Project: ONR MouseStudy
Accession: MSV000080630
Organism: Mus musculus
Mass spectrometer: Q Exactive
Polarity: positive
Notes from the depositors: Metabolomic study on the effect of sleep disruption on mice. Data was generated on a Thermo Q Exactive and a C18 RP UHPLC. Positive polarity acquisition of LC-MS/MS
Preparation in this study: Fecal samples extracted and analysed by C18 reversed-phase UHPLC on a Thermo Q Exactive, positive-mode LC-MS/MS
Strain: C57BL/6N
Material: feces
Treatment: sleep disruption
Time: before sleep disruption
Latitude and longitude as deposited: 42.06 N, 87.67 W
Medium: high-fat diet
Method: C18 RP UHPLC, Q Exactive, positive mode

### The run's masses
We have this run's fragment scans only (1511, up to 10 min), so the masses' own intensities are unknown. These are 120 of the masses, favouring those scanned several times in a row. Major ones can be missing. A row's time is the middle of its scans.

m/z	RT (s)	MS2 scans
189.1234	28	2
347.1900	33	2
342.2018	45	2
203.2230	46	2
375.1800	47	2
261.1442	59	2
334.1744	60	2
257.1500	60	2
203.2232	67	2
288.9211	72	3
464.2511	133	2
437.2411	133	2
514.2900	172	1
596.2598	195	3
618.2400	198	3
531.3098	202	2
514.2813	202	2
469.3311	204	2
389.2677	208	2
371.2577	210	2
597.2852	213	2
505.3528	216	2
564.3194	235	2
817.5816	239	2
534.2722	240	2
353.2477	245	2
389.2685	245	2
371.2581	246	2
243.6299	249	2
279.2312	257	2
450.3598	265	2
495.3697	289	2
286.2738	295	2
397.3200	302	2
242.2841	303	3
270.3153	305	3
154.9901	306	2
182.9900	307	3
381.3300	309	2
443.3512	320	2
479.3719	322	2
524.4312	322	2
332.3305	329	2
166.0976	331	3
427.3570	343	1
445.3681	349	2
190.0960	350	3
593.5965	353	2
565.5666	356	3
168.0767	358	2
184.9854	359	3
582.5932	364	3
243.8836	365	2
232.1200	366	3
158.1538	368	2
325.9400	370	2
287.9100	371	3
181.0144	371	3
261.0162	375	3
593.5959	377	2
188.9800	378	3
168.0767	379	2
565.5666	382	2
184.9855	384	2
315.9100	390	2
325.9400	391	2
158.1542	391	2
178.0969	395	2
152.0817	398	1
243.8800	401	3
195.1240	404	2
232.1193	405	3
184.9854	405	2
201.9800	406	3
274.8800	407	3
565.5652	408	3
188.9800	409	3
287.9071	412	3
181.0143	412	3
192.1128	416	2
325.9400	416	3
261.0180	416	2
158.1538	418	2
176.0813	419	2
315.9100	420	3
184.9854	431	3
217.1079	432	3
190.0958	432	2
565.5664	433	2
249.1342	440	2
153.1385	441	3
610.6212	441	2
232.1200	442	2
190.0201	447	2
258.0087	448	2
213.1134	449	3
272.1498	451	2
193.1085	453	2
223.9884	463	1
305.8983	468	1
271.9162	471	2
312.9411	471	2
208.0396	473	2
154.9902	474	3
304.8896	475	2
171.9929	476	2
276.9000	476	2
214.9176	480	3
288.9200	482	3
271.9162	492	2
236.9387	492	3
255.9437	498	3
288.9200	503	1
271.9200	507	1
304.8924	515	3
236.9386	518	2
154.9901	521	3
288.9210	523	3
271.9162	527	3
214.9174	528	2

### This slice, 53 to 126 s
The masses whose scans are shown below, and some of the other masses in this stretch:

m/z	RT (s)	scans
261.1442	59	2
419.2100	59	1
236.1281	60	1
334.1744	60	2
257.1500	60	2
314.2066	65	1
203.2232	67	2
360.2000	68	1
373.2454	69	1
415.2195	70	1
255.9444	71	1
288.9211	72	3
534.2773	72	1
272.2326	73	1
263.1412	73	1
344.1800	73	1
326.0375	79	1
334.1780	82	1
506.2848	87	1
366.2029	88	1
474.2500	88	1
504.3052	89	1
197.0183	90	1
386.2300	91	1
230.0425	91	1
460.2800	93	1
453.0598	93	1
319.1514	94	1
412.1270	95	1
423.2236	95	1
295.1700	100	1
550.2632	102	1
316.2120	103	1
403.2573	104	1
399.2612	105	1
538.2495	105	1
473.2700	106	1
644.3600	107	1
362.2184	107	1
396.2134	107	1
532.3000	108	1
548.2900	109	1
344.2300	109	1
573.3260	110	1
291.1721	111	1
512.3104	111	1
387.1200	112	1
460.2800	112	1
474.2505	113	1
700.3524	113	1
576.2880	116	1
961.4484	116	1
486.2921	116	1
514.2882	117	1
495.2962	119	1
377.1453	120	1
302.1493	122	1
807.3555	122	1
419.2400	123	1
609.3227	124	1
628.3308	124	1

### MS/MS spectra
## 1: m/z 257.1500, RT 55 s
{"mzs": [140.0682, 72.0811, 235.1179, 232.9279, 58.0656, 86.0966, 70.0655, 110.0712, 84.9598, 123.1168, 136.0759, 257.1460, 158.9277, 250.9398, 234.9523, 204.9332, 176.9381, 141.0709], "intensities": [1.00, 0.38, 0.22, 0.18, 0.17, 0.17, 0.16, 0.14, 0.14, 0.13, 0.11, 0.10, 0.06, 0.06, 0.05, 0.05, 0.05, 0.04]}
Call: Tentative composition C12H21N2O4+. This ion alone may not settle the call. Much of the strong signal is not assigned to this ion.

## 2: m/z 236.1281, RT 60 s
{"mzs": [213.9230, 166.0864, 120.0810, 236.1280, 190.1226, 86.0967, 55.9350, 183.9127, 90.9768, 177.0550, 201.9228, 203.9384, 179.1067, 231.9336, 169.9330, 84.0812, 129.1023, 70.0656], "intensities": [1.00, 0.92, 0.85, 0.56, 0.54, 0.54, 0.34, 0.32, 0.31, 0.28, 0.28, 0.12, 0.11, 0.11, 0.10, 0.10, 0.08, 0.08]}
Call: Ion C13H18NO3+, likely [M+H]+ of C13H17NO3; structure open. Likely class: Carboxylic acids and derivatives.
Assigned peaks:
  236.1280: C13H18NO3+ (precursor)
  190.1226: C12H16NO+
  179.1067: C11H15O2+
  177.0550: C10H9O3+
  166.0864: C9H12NO2+
  120.0810: C8H10N+
  86.0967: C5H12N+
  84.0812: C5H10N+
  70.0656: C4H8N+
Structure candidates for C13H17NO3 [M+H]+, most likely first:
  8% 2-(2-methylpropanoylamino)-3-phenylpropanoic acid, CC(C)C(=O)NC(Cc1ccccc1)C(=O)O
  6% CC(=O)C(C)NC(Cc1ccccc1)C(=O)O (in silico)
  5% Phe-C4:0, CCCC(=O)NC(Cc1ccccc1)C(=O)O
  81% something else

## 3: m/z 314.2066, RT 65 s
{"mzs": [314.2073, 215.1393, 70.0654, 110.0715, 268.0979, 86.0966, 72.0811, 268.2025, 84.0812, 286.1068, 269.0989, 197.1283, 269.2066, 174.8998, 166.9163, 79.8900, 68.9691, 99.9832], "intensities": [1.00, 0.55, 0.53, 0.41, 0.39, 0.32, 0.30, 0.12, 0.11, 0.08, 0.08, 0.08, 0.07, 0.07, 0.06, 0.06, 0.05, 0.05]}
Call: Ion C15H28N3O4+, likely [M+H]+ of C15H27N3O4; structure open.
Assigned peaks:
  314.2073: C15H28N3O4+ (precursor)
  268.2025: C14H26N3O2+
  215.1393: C10H19N2O3+
  197.1283: C10H17N2O2+
  110.0715: C5H8N3+
  86.0966: C5H12N+
  84.0812: C5H10N+
  72.0811: C4H10N+
  70.0654: C4H8N+
Structure candidates for C15H27N3O4 [M+H]+, most likely first:
  29% Val-Pro-Val, CC(C)C(N)C(=O)N1CCCC1C(=O)NC(C(=O)O)C(C)C
  7% CC(CC(=O)O)NC(=O)C1CCCCN1C(=O)C(N)C(C)C
  64% something else

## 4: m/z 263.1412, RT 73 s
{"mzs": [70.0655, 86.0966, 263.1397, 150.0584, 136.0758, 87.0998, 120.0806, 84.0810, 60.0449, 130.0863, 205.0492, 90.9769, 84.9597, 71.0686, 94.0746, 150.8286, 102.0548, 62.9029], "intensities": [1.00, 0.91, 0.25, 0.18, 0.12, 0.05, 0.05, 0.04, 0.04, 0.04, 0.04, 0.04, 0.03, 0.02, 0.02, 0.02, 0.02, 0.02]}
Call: Ion C11H23N2O3S+, likely [M+H]+ of C11H22N2O3S; structure open.
Assigned peaks:
  263.1397: C11H23N2O3S+ (precursor)
  150.0584: C5H12NO2S+
  136.0758: C8H10NO+
  120.0806: C8H10N+
  86.0966: C5H12N+
  84.0810: C5H10N+
  70.0655: C4H8N+
  60.0449: C2H6NO+
Structure candidates for C11H22N2O3S [M+H]+, most likely first:
  17% Leu-met, CSCCC(NC(=O)C(N)CC(C)C)C(=O)O
  7% H-Ile-Met-OH, CCC(C)C(N)C(=O)NC(CCSC)C(=O)O
  76% something else

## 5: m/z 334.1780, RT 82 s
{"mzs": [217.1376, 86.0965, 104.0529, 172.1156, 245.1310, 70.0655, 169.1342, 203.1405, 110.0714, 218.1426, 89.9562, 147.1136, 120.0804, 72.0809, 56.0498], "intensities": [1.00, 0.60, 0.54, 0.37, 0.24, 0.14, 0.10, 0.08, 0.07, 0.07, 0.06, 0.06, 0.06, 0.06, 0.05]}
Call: Tentatively Met-Leu-Ala, CSCCC(N)C(=O)NC(CC(C)C)C(=O)NC(C)C(=O)O or a related isomer (C14H27N3O4S, [M+H]+).
Assigned peaks:
  245.1310: C11H21N2O2S+
  217.1376: C10H21N2OS+
  172.1156: C9H18NS+
  169.1342: C9H17N2O+
  147.1136: C6H15N2O2+
  120.0804: C8H10N+
  110.0714: C5H8N3+
  104.0529: C4H10NS+
  86.0965: C5H12N+
  72.0809: C4H10N+
  70.0655: C4H8N+
  56.0498: C3H6N+
Structure candidates for C14H27N3O4S [M+H]+, most likely first:
  14% Met-Leu-Ala, CSCCC(N)C(=O)NC(CC(C)C)C(=O)NC(C)C(=O)O
  9% Met-Ile-Ala, CCC(C)C(NC(=O)C(N)CCSC)C(=O)NC(C)C(=O)O
  77% something else

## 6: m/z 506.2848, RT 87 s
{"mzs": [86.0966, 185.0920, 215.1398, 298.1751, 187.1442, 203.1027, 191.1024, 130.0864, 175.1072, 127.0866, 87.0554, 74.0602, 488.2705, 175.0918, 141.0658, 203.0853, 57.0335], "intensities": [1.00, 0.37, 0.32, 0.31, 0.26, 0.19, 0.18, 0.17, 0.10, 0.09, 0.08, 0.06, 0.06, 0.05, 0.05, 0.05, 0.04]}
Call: Tentative composition C21H40N5O9+.
Assigned peaks:
  488.2705: C21H38N5O8+
  298.1751: C14H24N3O4+
  215.1398: C10H19N2O3+
  203.1027: C8H15N2O4+
  203.0853: C16H11+
  191.1024: C7H15N2O4+
  187.1442: C9H19N2O2+
  185.0920: C8H13N2O3+
  175.1072: C7H15N2O3+
  141.0658: C6H9N2O2+
  130.0864: C6H12NO2+
  127.0866: C6H11N2O+
  87.0554: C3H7N2O+
  86.0966: C5H12N+
  74.0602: C3H8NO+
Structure candidates for C21H39N5O9 [M+H]+, most likely first:
  11% CC(C)CC(NC(=O)C(NC(=O)C(N)C(C)O)C(C)O)C(=O)NC(C(=O)NC(C)C(=O)O)C(C)O (in silico)
  89% something else

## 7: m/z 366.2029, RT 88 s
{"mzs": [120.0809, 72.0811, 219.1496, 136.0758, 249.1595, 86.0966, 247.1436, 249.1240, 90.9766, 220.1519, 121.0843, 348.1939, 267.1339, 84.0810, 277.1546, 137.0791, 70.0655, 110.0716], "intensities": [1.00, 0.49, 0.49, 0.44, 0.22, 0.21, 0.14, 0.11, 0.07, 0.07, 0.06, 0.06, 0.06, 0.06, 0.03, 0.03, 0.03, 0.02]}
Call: Ion C18H28N3O5+, likely [M+H]+ of C18H27N3O5; structure open. Likely class: Polypeptides.
Assigned peaks:
  348.1939: C18H26N3O4+
  267.1339: C13H19N2O4+
  249.1595: C14H21N2O2+
  249.1240: C13H17N2O3+
  247.1436: C14H19N2O2+
  219.1496: C13H19N2O+
  136.0758: C8H10NO+
  120.0809: C8H10N+
  86.0966: C5H12N+
  84.0810: C5H10N+
  72.0811: C4H10N+

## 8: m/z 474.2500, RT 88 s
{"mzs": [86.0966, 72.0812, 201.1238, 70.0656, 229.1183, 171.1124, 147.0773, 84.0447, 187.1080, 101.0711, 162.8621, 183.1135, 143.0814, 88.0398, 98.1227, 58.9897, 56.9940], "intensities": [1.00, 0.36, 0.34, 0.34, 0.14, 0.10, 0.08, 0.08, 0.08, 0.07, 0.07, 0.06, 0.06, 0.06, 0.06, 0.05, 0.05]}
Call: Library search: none. Formula: undetermined. Fragments with one fitting formula: 143.0814 C6H11N2O2+, 101.0711 C4H9N2O+, 88.0398 C3H6NO2+, 86.0966 C5H12N+, 84.0447 C4H6NO+, 72.0812 C4H10N+, 70.0656 C4H8N+.

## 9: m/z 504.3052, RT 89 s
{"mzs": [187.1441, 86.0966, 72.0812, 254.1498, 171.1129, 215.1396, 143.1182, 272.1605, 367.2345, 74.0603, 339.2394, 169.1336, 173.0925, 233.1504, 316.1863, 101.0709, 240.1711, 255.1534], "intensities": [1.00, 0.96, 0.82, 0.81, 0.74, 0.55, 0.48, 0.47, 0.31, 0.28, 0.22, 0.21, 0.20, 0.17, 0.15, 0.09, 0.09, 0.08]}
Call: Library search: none. Formula: undetermined. Fragments with one fitting formula: 143.1182 C7H15N2O+, 101.0709 C4H9N2O+, 86.0966 C5H12N+, 74.0603 C3H8NO+, 72.0812 C4H10N+.

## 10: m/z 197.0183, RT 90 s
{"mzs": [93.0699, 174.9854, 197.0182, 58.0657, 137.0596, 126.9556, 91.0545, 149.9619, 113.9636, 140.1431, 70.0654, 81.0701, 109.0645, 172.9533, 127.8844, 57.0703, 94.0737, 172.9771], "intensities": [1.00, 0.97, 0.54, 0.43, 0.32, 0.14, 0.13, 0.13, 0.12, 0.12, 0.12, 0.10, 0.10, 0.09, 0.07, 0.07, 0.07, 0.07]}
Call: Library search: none. Formula: undetermined.

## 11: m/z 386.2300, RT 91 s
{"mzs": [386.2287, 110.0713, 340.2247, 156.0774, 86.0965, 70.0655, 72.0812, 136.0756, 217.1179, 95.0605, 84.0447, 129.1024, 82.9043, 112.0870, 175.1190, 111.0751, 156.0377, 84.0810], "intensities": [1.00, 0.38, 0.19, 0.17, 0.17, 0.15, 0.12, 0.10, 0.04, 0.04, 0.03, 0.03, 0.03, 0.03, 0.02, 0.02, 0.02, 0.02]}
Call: Tentative composition C18H32N3O6+.
Assigned peaks:
  386.2287: C18H32N3O6+ (precursor)
  340.2247: C17H30N3O4+
  217.1179: C9H17N2O4+
  156.0774: C6H10N3O2+
  136.0756: C8H10NO+
  129.1024: C6H13N2O+
  112.0870: C5H10N3+
  110.0713: C5H8N3+
  95.0605: C5H7N2+
  86.0965: C5H12N+
  84.0810: C5H10N+
  84.0447: C4H6NO+
  72.0812: C4H10N+
  70.0655: C4H8N+

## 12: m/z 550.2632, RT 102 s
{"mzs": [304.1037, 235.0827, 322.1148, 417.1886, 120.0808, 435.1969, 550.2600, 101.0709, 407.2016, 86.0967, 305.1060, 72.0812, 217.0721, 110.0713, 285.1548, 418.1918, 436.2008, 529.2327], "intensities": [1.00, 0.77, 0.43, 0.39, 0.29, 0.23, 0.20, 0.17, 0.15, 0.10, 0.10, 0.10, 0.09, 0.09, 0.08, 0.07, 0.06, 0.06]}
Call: Ion C24H36N7O8+, likely [M+H]+ of C24H35N7O8; structure open. Likely class: Polypeptides.
Assigned peaks:
  550.2600: C24H36N7O8+ (precursor)
  435.1969: C19H27N6O6+
  322.1148: C13H16N5O5+
  217.0721: C10H9N4O2+
  120.0808: C8H10N+
  110.0713: C5H8N3+
  101.0709: C4H9N2O+
  86.0967: C5H12N+
  72.0812: C4H10N+

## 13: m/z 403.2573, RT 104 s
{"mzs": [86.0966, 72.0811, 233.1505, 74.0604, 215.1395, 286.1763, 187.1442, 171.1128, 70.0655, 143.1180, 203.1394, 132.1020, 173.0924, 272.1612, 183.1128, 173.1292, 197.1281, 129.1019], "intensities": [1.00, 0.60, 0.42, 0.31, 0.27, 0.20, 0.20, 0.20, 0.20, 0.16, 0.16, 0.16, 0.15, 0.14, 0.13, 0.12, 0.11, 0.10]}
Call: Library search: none. Tentative formulas, best first: C23H35N2O4+, score 0.55. If right, neutral C23H34N2O4, [M+H]+. Assuming C23H35N2O4+: assigned ions: 233.1505 C10H21N2O4+, 215.1395 C10H19N2O3+, 203.1394 C9H19N2O3+, 197.1281 C10H17N2O2+, 187.1442 C9H19N2O2+, 183.1128 C9H15N2O2+, 173.1292 C8H17N2O2+, 173.0924 C7H13N2O3+, 171.1128 C8H15N2O2+, 143.1180 C7H15N2O+, 132.1020 C6H14NO2+, 129.1019 C6H13N2O+, 86.0966 C5H12N+, 74.0604 C3H8NO+, 72.0811 C4H10N+, 70.0655 C4H8N+.

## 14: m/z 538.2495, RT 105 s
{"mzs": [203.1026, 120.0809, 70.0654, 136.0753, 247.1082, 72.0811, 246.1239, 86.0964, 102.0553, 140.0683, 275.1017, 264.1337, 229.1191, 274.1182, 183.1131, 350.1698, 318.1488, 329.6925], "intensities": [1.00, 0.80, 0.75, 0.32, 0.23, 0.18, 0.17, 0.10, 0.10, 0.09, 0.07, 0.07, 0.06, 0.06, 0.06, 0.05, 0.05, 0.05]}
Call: Ion C24H36N5O9+, likely [M+H]+ of C24H35N5O9; structure open.
Assigned peaks:
  350.1698: C17H24N3O5+
  318.1488: C21H20NO2+
  274.1182: C14H16N3O3+
  264.1337: C13H18N3O3+
  247.1082: C13H15N2O3+
  246.1239: C13H16N3O2+
  229.1191: C10H17N2O4+
  203.1026: C8H15N2O4+
  183.1131: C9H15N2O2+
  136.0753: C8H10NO+
  120.0809: C8H10N+
  102.0553: C4H8NO2+
  86.0964: C5H12N+
  72.0811: C4H10N+
  70.0654: C4H8N+
Structure candidates for C24H35N5O9 [M+H]+, most likely first:
  11% CC(O)C(NC(=O)C(N)CO)C(=O)NC(Cc1ccccc1)C(=O)N1CCCC1C(=O)NC(CO)C(=O)O (in silico)
  89% something else

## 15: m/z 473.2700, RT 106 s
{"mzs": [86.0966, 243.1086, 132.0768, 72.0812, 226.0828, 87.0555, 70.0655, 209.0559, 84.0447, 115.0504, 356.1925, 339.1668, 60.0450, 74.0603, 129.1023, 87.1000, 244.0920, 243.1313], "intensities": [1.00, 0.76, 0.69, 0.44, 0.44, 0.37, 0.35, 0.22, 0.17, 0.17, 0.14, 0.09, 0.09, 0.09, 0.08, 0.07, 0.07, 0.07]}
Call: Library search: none. Formula: undetermined. Fragments with one fitting formula: 115.0504 C4H7N2O2+, 87.0555 C3H7N2O+, 86.0966 C5H12N+, 84.0447 C4H6NO+, 74.0603 C3H8NO+, 72.0812 C4H10N+, 70.0655 C4H8N+, 60.0450 C2H6NO+.

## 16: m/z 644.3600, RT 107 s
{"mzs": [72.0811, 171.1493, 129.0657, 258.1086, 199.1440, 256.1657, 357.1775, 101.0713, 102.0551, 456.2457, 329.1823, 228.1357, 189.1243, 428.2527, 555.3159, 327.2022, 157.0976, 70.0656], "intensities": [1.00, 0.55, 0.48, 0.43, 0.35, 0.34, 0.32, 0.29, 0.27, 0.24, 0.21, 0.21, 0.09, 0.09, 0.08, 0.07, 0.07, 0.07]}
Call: Ion C28H50N7O10+, likely [M+H]+ of C28H49N7O10; structure open.
Assigned peaks:
  555.3159: C25H43N6O8+
  456.2457: C20H34N5O7+
  256.1657: C12H22N3O3+
  199.1440: C10H19N2O2+
  189.1243: C8H17N2O3+
  171.1493: C9H19N2O+
  157.0976: C7H13N2O2+
  129.0657: C5H9N2O2+
  102.0551: C4H8NO2+
  101.0713: C4H9N2O+
  72.0811: C4H10N+
  70.0656: C4H8N+
Structure candidates for C28H49N7O10 [M+H]+, most likely first:
  10% CC(NC(=O)C(NC(=O)C(CCC(=O)O)NC(=O)C(C)NC(=O)CNC(=O)C(NC(=O)C(N)C(C)C)C(C)C)C(C)C)C(=O)O (in silico)
  90% something else

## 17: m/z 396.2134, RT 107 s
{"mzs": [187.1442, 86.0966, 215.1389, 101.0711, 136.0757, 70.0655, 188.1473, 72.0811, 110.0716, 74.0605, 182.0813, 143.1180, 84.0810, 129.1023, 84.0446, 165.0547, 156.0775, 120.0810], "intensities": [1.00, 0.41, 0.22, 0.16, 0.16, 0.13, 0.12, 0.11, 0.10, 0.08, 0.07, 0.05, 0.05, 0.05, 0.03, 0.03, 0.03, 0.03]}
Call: Ion C19H30N3O6+, likely [M+H]+ of C19H29N3O6; structure open. Likely class: Polypeptides.
Assigned peaks:
  215.1389: C10H19N2O3+
  187.1442: C9H19N2O2+
  182.0813: C9H12NO3+
  143.1180: C7H15N2O+
  136.0757: C8H10NO+
  129.1023: C6H13N2O+
  110.0716: C5H8N3+
  101.0711: C4H9N2O+
  86.0966: C5H12N+
  84.0810: C5H10N+
  74.0605: C3H8NO+
  72.0811: C4H10N+
  70.0655: C4H8N+
Structure candidates for C19H29N3O6 [M+H]+, most likely first:
  27% Thr-Leu-Tyr, CC(C)CC(NC(=O)C(N)C(C)O)C(=O)NC(Cc1ccc(O)cc1)C(=O)O
  11% Thr-Ile-Tyr, CCC(C)C(NC(=O)C(N)C(C)O)C(=O)NC(Cc1ccc(O)cc1)C(=O)O
  62% something else

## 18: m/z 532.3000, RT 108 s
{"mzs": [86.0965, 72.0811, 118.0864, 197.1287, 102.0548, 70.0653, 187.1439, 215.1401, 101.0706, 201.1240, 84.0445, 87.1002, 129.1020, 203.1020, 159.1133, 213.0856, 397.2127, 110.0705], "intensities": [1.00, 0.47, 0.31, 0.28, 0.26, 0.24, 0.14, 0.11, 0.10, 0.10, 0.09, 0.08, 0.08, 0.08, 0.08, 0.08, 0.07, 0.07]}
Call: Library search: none. Formula: undetermined. Fragments with one fitting formula: 118.0864 C5H12NO2+, 110.0705 C5H8N3+, 102.0548 C4H8NO2+, 101.0706 C4H9N2O+, 86.0965 C5H12N+, 84.0445 C4H6NO+, 72.0811 C4H10N+, 70.0653 C4H8N+.

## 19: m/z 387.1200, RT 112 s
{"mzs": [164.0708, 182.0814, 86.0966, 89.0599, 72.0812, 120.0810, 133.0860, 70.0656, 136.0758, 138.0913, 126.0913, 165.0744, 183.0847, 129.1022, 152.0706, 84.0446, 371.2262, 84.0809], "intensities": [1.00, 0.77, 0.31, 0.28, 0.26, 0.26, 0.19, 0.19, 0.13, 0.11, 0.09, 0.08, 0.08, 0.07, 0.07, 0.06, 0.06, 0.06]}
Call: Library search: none. Formula: undetermined. Fragments with one fitting formula: 120.0810 C8H10N+, 89.0599 C4H9O2+, 86.0966 C5H12N+, 84.0809 C5H10N+, 84.0446 C4H6NO+, 72.0812 C4H10N+, 70.0656 C4H8N+.

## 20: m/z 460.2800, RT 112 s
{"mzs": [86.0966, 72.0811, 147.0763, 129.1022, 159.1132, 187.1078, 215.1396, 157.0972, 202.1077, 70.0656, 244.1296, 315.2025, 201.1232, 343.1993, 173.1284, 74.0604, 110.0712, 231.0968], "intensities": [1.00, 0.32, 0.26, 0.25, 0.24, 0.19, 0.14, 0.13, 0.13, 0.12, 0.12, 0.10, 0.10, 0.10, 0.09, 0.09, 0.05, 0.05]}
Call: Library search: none. Tentative formulas, best first: C25H38N3O5+, score 0.25. Fragments with one fitting formula: 147.0763 C5H11N2O3+, 110.0712 C5H8N3+, 86.0966 C5H12N+, 74.0604 C3H8NO+, 72.0811 C4H10N+, 70.0656 C4H8N+.

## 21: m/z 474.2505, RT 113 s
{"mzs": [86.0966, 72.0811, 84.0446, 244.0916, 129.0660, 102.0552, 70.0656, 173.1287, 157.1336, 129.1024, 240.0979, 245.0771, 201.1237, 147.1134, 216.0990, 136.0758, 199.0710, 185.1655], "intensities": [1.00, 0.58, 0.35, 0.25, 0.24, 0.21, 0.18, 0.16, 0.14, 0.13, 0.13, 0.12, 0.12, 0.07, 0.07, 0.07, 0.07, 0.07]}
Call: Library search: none. Formula: undetermined. Fragments with one fitting formula: 129.0660 C5H9N2O2+, 102.0552 C4H8NO2+, 86.0966 C5H12N+, 84.0446 C4H6NO+, 72.0811 C4H10N+, 70.0656 C4H8N+.

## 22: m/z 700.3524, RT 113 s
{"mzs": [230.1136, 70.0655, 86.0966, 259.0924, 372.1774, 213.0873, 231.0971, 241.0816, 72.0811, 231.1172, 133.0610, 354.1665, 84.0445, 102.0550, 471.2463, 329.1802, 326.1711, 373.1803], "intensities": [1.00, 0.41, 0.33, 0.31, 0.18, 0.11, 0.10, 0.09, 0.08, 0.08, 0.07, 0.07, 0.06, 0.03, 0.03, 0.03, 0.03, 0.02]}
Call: Tentatively CCC(C)C(NC(=O)C(CCC(=O)O)NC(=O)C(N)CCC(=O)O)C(=O)NC(C(=O)N1CCCC1C(=O)NC(CC(N)=O)C(=O)O)C(C)C or a related isomer (C30H49N7O12, [M+H]+). Likely class: Carboxylic acids and derivatives.
Assigned peaks:
  241.0816: C10H13N2O5+
  231.0971: C9H15N2O5+
  133.0610: C4H9N2O3+
  86.0966: C5H12N+
  84.0445: C4H6NO+
  72.0811: C4H10N+
  70.0655: C4H8N+

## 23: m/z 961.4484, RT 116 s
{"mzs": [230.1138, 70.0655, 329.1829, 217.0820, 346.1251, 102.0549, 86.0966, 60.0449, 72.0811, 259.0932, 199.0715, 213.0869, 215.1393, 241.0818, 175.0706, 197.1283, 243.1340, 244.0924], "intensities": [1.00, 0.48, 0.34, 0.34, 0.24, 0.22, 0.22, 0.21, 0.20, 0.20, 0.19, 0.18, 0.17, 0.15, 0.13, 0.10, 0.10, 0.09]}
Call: Tentatively CCC(C)C(NC(=O)C(CCC(=O)O)NC(=O)C(CCC(=O)O)NC(=O)C(CO)NC(=O)C(CO)NC(=O)C(N)CO)C(=O)NC(C(=O)N1CCCC1C(=O)NC(CC(N)=O)C(=O)O)C(C)C or a related isomer (C39H64N10O18, [M+H]+). Likely class: Carboxylic acids and derivatives.
Assigned peaks:
  244.0924: C9H14N3O5+
  241.0818: C10H13N2O5+
  217.0820: C8H13N2O5+
  215.1393: C10H19N2O3+
  213.0869: C9H13N2O4+
  199.0715: C8H11N2O4+
  197.1283: C10H17N2O2+
  175.0706: C6H11N2O4+
  102.0549: C4H8NO2+
  86.0966: C5H12N+
  72.0811: C4H10N+
  70.0655: C4H8N+
  60.0449: C2H6NO+
Structure candidates for C39H64N10O18 [M+H]+, most likely first:
  12% CCC(C)C(NC(=O)C(CCC(=O)O)NC(=O)C(CCC(=O)O)NC(=O)C(CO)NC(=O)C(CO)NC(=O)C(N)CO)C(=O)NC(C(=O)N1CCCC1C(=O)NC(CC(N)=O)C(=O)O)C(C)C
  3% CC(C)CC(NC(=O)C(CCC(=O)O)NC(=O)C(CCC(=O)O)NC(=O)C(CO)NC(=O)C(CO)NC(=O)C(N)CO)C(=O)NC(C(=O)N1CCCC1C(=O)NC(CC(N)=O)C(=O)O)C(C)C (in silico)
  85% something else

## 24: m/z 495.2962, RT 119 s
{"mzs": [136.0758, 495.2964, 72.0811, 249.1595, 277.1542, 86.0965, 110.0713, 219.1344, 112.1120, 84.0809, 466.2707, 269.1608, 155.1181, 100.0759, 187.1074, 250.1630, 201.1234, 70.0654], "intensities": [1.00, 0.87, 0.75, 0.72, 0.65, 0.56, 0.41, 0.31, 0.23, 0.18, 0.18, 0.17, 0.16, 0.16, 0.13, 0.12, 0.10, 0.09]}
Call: Ion C28H39N4O4+, likely [M+H]+ of C28H38N4O4; structure open. This scan alone may not settle the call.
Assigned peaks:
  495.2964: C28H39N4O4+ (precursor)
  466.2707: C27H36N3O4+
  277.1542: C15H21N2O3+
  269.1608: C12H21N4O3+
  249.1595: C14H21N2O2+
  219.1344: C9H19N2O4+
  201.1234: C9H17N2O3+
  187.1074: C8H15N2O3+
  155.1181: C8H15N2O+
  136.0758: C8H10NO+
  112.1120: C7H14N+
  110.0713: C5H8N3+
  100.0759: C5H10NO+
  86.0965: C5H12N+
  84.0809: C5H10N+
  72.0811: C4H10N+
  70.0654: C4H8N+
Structure candidates for C28H38N4O4 [M+H]+, most likely first:
  12% O=C1CC2NCCCNCCCCN(CCCN1)C(=O)CCc1ccc(O)c(c1)Oc1ccc2cc1 (in silico)
  88% something else

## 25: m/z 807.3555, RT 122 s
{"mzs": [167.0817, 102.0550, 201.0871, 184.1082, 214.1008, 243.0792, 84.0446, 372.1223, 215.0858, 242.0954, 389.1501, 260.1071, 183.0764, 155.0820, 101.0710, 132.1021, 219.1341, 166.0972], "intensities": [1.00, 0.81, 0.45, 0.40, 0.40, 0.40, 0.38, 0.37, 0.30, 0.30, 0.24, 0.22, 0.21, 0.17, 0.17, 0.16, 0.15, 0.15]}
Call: Ion C32H55N8O14S+, likely [M+H]+ of C32H54N8O14S; structure open.
Assigned peaks:
  214.1008: C9H16N3OS+
  184.1082: C8H14N3O2+
  166.0972: C8H12N3O+
  155.0820: C7H11N2O2+
  132.1021: C6H14NO2+
  102.0550: C4H8NO2+
  101.0710: C4H9N2O+
  84.0446: C4H6NO+

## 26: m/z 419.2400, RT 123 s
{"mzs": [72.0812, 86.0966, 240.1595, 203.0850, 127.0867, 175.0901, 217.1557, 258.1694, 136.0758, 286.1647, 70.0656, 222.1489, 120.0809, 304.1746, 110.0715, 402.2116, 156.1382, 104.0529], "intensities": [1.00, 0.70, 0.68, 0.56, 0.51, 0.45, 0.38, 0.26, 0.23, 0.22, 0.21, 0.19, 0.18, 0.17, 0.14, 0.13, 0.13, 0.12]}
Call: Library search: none. Tentative formulas, best first: C19H35N2O8+, score 0.45. Fragments with one fitting formula: 120.0809 C8H10N+, 86.0966 C5H12N+, 72.0812 C4H10N+, 70.0656 C4H8N+.

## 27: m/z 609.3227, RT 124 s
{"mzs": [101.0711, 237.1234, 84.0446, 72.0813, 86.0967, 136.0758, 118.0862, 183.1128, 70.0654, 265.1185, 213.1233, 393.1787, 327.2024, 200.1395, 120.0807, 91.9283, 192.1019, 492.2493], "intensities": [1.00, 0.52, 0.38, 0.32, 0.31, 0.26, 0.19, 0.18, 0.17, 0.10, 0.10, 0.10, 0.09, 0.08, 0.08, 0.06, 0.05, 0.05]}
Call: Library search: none. Formula: undetermined. Fragments with one fitting formula: 120.0807 C8H10N+, 118.0862 C5H12NO2+, 101.0711 C4H9N2O+, 86.0967 C5H12N+, 84.0446 C4H6NO+, 72.0813 C4H10N+, 70.0654 C4H8N+.

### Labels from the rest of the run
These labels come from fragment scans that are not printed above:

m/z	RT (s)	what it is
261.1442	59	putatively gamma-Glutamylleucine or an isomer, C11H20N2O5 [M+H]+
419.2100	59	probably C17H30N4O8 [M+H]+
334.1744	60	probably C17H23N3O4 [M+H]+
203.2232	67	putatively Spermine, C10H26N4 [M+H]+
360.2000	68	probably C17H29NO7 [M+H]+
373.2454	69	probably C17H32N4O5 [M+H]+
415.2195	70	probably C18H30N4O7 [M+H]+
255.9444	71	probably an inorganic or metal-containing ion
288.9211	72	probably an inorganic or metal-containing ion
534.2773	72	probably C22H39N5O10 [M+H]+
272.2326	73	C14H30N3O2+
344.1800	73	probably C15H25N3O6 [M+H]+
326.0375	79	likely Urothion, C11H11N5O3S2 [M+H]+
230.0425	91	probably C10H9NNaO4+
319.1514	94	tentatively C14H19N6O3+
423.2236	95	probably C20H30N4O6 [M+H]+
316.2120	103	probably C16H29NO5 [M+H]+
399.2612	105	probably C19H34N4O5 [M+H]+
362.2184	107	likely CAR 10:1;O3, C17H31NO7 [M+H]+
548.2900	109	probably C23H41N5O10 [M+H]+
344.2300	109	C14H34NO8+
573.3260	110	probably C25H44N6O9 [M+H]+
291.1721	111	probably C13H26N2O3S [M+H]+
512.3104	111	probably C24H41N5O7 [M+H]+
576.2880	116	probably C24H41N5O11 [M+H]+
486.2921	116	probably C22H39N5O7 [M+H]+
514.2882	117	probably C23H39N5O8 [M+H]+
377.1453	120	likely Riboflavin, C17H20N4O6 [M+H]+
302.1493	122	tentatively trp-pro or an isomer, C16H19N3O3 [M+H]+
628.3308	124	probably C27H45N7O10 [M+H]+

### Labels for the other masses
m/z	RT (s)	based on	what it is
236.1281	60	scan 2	probably C13H17NO3 [M+H]+
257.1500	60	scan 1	tentatively C12H21N2O4+ (the spectrum may be mixed)
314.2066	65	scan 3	probably C15H27N3O4 [M+H]+
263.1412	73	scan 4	probably C11H22N2O3S [M+H]+
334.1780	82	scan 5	tentatively Met-Leu-Ala or an isomer, C14H27N3O4S [M+H]+
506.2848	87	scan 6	tentatively C21H40N5O9+
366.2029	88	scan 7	probably C18H27N3O5 [M+H]+
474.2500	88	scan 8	unlabelled
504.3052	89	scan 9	unlabelled
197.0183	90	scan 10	unlabelled
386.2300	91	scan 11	tentatively C18H32N3O6+
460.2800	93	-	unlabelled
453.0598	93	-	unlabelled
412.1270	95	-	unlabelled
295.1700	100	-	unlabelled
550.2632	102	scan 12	probably C24H35N7O8 [M+H]+
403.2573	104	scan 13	unlabelled
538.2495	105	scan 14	probably C24H35N5O9 [M+H]+
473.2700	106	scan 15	unlabelled
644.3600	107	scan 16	probably C28H49N7O10 [M+H]+
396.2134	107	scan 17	probably C19H29N3O6 [M+H]+
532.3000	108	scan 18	unlabelled
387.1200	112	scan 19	unlabelled
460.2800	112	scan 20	unlabelled
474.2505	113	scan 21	unlabelled
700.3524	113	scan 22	tentatively CCC(C)C(NC(=O)C(CCC(=O)O)NC(=O)C(N)CCC(=O)O)C(=O)NC(C(=O)N1CCCC1C(=O)NC(CC(N)=O)C(=O)O)C(C)C or an isomer, C30H49N7O12 [M+H]+
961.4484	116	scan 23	tentatively CCC(C)C(NC(=O)C(CCC(=O)O)NC(=O)C(CCC(=O)O)NC(=O)C(CO)NC(=O)C(CO)NC(=O)C(N)CO)C(=O)NC(C(=O)N1CCCC1C(=O)NC(CC(N)=O)C(=O)O)C(C)C or an isomer, C39H64N10O18 [M+H]+
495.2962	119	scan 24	probably C28H38N4O4 [M+H]+
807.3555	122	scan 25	probably C32H54N8O14S [M+H]+
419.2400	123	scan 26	unlabelled
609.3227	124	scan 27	unlabelled